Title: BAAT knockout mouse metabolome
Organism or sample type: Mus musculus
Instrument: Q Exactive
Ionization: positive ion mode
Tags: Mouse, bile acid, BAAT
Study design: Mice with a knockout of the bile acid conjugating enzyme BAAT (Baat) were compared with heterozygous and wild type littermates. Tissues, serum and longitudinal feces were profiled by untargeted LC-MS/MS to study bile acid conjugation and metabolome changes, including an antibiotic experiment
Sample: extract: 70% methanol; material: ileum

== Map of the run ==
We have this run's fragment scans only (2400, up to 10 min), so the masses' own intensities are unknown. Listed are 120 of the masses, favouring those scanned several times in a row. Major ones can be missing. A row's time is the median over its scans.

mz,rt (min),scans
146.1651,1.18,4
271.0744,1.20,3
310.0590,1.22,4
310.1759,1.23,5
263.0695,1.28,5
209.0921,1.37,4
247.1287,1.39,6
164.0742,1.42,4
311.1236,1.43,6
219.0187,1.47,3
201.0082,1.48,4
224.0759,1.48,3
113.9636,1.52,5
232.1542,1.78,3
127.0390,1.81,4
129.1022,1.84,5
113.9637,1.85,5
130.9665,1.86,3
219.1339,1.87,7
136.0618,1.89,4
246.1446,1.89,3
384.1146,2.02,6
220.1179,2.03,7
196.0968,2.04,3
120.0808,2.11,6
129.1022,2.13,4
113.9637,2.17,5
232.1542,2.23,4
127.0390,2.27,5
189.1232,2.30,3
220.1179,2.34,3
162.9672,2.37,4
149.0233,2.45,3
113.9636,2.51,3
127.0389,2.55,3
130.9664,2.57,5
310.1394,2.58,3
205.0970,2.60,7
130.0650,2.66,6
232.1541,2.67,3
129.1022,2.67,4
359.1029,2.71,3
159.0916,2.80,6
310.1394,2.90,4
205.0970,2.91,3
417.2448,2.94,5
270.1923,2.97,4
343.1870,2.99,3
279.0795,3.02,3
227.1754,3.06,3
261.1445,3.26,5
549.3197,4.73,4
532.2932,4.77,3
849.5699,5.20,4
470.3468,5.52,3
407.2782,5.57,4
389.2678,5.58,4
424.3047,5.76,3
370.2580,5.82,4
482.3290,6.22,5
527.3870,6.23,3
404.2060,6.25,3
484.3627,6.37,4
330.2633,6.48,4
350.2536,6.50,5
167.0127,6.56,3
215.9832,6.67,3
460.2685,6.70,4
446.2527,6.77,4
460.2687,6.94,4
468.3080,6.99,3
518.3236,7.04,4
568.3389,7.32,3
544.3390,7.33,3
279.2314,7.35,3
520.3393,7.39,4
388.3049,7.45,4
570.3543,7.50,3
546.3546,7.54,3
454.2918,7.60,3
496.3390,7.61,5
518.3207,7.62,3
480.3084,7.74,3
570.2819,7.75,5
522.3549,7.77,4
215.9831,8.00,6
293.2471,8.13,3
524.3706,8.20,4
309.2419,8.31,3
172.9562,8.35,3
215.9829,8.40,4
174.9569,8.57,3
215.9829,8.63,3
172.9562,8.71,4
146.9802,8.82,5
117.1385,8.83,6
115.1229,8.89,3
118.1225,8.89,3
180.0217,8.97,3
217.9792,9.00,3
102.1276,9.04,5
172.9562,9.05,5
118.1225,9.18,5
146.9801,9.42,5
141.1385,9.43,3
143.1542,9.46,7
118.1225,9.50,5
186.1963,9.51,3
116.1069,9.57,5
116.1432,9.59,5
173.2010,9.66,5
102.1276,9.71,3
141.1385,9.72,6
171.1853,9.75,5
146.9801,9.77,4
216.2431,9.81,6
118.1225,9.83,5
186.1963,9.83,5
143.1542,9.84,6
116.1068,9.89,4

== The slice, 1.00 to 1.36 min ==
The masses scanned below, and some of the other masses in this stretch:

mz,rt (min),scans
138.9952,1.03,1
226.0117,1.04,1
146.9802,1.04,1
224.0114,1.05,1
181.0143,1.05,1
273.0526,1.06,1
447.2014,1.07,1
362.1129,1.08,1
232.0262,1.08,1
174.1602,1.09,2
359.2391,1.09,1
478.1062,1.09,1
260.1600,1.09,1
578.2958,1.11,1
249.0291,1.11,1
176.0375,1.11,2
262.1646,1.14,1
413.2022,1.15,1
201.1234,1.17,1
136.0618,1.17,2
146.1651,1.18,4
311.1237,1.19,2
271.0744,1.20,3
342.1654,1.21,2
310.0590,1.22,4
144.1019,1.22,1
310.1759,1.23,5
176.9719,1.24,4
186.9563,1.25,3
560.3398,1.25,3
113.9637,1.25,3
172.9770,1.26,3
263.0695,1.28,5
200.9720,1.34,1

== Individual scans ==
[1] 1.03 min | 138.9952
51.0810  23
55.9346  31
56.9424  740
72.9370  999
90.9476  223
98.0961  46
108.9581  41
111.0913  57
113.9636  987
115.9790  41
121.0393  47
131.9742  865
Likely inorganic or metal-containing ion. Estimated probability 0.80.

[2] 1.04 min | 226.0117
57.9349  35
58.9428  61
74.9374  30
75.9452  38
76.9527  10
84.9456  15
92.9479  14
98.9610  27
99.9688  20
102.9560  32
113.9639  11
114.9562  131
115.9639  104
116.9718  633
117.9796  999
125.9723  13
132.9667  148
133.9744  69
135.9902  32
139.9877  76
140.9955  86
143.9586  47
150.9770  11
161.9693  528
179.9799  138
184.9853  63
Likely inorganic or metal-containing ion. Estimated probability 0.80.

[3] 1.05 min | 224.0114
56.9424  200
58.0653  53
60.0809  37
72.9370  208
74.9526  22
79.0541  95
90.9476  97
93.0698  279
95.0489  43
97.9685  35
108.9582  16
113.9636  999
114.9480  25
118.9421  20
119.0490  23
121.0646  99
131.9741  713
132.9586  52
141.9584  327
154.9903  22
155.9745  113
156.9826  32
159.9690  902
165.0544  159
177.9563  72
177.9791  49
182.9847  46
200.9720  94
Likely inorganic or metal-containing ion. Estimated probability 0.80.

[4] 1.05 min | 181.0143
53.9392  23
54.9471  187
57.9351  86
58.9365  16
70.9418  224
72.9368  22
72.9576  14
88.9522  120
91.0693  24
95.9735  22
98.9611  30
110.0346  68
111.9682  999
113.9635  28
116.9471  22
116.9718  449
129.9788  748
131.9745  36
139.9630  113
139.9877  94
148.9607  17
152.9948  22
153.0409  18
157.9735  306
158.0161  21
Likely inorganic or metal-containing ion. Estimated probability 0.80.

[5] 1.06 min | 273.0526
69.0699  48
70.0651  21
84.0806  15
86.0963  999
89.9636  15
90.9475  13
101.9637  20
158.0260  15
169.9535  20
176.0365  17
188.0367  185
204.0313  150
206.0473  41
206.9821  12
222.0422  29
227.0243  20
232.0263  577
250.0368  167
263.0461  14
Formula candidates: C10H13N2O5S+, score 0.10.

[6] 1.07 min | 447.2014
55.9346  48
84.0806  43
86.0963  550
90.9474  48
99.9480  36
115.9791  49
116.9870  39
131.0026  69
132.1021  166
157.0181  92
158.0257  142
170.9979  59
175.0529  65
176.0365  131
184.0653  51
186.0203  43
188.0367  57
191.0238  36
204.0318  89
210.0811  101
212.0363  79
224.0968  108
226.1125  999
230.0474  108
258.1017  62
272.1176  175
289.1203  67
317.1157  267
Small ions: 132.1021 C6H14NO2+, 86.0963 C5H12N+. Possible markers: 86.0963 (leucine or isoleucine immonium).

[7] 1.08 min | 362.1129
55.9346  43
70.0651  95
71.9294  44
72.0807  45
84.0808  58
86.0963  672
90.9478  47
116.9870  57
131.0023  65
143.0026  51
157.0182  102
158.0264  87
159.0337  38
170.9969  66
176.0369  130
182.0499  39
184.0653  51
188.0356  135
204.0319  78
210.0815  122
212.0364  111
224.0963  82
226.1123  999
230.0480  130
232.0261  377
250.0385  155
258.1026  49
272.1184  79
Reads as iron adduct ion (FeC13H26N2O6+). Estimated probability 0.56.

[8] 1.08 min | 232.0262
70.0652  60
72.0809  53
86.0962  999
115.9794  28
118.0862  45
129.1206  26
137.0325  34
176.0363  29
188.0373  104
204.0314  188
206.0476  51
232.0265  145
Precursor loses CO to 204.0314, CO2 to 188.0373. Small ions: 70.0652 C4H8N+.

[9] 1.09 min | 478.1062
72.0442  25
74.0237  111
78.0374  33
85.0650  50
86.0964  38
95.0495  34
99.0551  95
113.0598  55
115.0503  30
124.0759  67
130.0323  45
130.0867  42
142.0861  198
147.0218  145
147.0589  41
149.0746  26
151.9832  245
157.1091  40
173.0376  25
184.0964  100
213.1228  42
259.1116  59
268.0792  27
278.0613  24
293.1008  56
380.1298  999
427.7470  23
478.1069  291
Precursor loses H3PO4 to 380.1298. Small ions: 142.0861 C7H12NO2+, 124.0759 C7H10NO+, 113.0598 C6H9O2+, 99.0551 C4H7N2O+, 85.0650 C5H9O+, 74.0237 C2H4NO2+.

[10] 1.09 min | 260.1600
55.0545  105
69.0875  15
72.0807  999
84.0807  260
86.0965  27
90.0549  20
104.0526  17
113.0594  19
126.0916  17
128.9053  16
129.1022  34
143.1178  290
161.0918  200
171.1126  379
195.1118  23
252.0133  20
Likely Val-Ala-Ala, CC(NC(=O)C(C)NC(=O)C(N)C(C)C)C(=O)O or a close isomer (C11H21N3O4, [M+H]+). Estimated probability 0.70. Likely class: Polypeptides.
Annotated peaks: 55.0545: C4H7+; 72.0807: C4H10N+; 84.0807: C5H10N+; 143.1178: C7H15N2O+; 161.0918: C6H13N2O3+ (C5H9NO lost); 171.1126: C8H15N2O2+ (C3H7NO2 lost)

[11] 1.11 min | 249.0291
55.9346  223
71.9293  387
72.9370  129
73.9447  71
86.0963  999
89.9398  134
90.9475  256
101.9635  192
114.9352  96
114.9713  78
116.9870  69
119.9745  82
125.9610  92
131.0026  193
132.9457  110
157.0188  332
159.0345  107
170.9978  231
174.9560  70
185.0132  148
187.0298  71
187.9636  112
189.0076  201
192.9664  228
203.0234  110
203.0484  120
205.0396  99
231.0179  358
Reads as iron adduct ion (FeC7H15NO5+). Estimated probability 0.90.

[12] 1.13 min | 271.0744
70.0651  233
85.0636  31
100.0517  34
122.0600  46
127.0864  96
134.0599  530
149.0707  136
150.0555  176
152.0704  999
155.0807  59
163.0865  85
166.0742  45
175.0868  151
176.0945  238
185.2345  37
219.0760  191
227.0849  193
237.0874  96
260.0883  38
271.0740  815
[M+H]+ of C11H14N2O4S; best candidate, uncertain: Cc1ncc(CO)c(C2NC(C(=O)O)CS2)c1O. Estimated probability 0.55. Likely class: Carboxylic acids and derivatives.
Chance of each structure for C11H14N2O4S [M+H]+: Cc1ncc(CO)c(C2NC(C(=O)O)CS2)c1O, p=0.55; Cc1ncc(CO)c(C=NC(CS)C(=O)O)c1O (in silico), p=0.07; not listed, p=0.38
Annotated peaks: 70.0651: C4H8N+; 122.0600: C7H8NO+; 127.0864: C6H11N2O+; 134.0599: C8H8NO+; 149.0707: C8H9N2O+; 150.0555: C8H8NO2+; 152.0704: C8H10NO2+; 155.0807: C7H11N2O2+; 163.0865: C9H11N2O+; 175.0868: C10H11N2O+ (CH4O3S lost); 176.0945: C10H12N2O+•; 219.0760: C11H11N2O3+; 227.0849: C10H15N2O2S+ (CO2 lost); 237.0874: C11H13N2O4+ (H2S lost); 271.0740: C11H15N2O4S+ precursor

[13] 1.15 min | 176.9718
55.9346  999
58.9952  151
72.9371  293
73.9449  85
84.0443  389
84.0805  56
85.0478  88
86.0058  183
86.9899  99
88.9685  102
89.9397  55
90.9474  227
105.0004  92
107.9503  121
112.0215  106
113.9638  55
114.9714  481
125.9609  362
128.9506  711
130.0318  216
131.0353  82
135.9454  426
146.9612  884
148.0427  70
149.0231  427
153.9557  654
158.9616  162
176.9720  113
Likely inorganic or metal-containing ion. Estimated probability 0.80.

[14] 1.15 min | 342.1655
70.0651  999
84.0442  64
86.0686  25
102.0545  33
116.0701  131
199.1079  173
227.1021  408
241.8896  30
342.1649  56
Likely Pro-Glu-Pro, O=C(O)CCC(NC(=O)C1CCCN1)C(=O)N1CCCC1C(=O)O or a close isomer (C15H23N3O6, [M+H]+). Estimated probability 0.72. Likely class: Polypeptides.
Annotated peaks: 70.0651: C4H8N+; 84.0442: C4H6NO+; 116.0701: C5H10NO2+; 199.1079: C9H15N2O3+; 227.1021: C10H15N2O4+; 342.1649: C15H24N3O6+ precursor

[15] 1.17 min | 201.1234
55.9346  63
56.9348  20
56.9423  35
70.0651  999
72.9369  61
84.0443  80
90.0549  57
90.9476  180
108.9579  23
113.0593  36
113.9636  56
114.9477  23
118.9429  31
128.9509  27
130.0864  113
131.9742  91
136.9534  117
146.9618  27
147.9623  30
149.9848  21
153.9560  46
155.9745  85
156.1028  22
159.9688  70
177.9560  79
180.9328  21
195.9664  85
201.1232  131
Ion formula C9H17N2O3+; adduct and structure open. This scan alone may not settle the call. Estimated probability 0.97.
Annotated peaks: 70.0651: C4H8N+; 84.0443: C4H6NO+; 90.0549: C3H8NO2+; 130.0864: C6H12NO2+ (C3H5NO lost); 201.1232: C9H17N2O3+ precursor

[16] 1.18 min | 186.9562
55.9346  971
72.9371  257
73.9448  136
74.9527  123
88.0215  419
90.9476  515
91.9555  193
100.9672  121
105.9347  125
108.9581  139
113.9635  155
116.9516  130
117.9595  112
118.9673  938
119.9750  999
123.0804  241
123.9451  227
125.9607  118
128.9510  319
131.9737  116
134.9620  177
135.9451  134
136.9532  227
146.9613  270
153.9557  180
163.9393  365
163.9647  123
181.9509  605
Likely inorganic or metal-containing ion. Estimated probability 0.80.

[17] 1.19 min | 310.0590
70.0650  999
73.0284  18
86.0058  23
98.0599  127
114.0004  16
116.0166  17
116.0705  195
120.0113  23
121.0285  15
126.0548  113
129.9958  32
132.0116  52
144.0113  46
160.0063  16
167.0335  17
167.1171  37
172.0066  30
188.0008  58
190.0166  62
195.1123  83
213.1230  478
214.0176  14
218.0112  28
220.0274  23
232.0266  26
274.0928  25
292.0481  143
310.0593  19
Likely formula C10H15NO8S ([M+H]+, ion C10H16NO8S+). This scan alone may not settle the call. Estimated probability 0.80.
Annotated peaks: 70.0650: C4H8N+; 98.0599: C5H8NO+; 116.0705: C5H10NO2+; 126.0548: C6H8NO2+; 132.0116: C4H6NO2S+; 144.0113: C5H6NO2S+; 188.0008: C6H6NO4S+; 190.0166: C6H8NO4S+; 292.0481: C10H14NO7S+ (H2O lost); 310.0593: C10H16NO8S+ precursor

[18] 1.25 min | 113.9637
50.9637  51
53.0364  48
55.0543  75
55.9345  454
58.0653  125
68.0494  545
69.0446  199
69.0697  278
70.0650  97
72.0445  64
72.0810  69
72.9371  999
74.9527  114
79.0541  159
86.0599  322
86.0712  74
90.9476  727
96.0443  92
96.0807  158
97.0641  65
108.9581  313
Reads as iron adduct ion (FeC2H4NO+). Estimated probability 0.97.

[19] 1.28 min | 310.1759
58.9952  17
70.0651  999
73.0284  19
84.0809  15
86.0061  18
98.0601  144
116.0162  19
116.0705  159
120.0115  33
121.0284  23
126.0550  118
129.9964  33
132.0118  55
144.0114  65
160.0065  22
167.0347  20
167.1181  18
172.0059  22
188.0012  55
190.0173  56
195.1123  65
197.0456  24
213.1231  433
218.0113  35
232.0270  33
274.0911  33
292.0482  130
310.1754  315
Likely Pro-Pro-Pro, O=C(O)C1CCCN1C(=O)C1CCCN1C(=O)C1CCCN1 or a close isomer (C15H23N3O4, [M+H]+). Estimated probability 0.77. Likely class: Polypeptides.
Annotated peaks: 70.0651: C4H8N+; 98.0601: C5H8NO+; 116.0705: C5H10NO2+; 126.0550: C6H8NO2+; 195.1123: C10H15N2O2+; 213.1231: C10H17N2O3+ (C5H7NO lost); 310.1754: C15H24N3O4+ precursor

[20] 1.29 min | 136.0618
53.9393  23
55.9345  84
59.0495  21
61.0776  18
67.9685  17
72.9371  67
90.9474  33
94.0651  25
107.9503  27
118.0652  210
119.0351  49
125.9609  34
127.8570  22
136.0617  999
Tentative composition C5H6N5+.

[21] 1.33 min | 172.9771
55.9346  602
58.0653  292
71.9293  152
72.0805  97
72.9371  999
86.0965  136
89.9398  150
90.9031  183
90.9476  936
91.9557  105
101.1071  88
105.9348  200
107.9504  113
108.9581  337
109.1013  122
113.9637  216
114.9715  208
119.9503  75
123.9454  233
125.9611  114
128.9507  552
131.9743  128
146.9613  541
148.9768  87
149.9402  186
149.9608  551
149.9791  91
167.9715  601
Likely inorganic or metal-containing ion. Estimated probability 0.80.

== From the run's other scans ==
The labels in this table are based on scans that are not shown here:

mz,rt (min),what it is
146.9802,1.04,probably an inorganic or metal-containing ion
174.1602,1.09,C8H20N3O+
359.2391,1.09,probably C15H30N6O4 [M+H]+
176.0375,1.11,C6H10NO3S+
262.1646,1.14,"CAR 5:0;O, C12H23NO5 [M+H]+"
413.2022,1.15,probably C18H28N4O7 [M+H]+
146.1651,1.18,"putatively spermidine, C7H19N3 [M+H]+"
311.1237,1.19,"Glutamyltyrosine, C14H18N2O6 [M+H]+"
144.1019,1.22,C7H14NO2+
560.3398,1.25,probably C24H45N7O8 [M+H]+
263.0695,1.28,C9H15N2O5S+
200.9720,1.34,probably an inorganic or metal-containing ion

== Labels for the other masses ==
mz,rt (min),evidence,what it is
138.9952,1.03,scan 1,probably an inorganic or metal-containing ion
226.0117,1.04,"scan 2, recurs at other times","probably an inorganic or metal-containing ion (perhaps background, or a peak's tail)"
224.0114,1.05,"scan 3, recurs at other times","probably an inorganic or metal-containing ion (perhaps background, or a peak's tail)"
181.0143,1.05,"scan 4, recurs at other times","probably an inorganic or metal-containing ion (perhaps background, or a peak's tail)"
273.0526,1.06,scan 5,unlabelled
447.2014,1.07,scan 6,unlabelled
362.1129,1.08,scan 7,probably an iron adduct ion
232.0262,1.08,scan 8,unlabelled
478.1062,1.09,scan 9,unlabelled
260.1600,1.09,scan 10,"likely Val-Ala-Ala or an isomer, C11H21N3O4 [M+H]+"
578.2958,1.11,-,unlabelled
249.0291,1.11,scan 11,probably an iron adduct ion
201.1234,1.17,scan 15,probably C9H17N2O3+
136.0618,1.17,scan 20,tentatively C5H6N5+
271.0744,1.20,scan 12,"tentatively Cc1ncc(CO)c(C2NC(C(=O)O)CS2)c1O, C11H14N2O4S [M+H]+"
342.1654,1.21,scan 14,"likely Pro-Glu-Pro or an isomer, C15H23N3O6 [M+H]+"
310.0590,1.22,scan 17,probably C10H15NO8S [M+H]+
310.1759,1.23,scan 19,"likely Pro-Pro-Pro or an isomer, C15H23N3O4 [M+H]+"
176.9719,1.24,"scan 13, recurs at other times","probably an inorganic or metal-containing ion (perhaps background, or a peak's tail)"
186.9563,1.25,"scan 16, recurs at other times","probably an inorganic or metal-containing ion (perhaps background, or a peak's tail)"
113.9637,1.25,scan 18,probably an iron adduct ion
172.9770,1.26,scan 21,probably an inorganic or metal-containing ion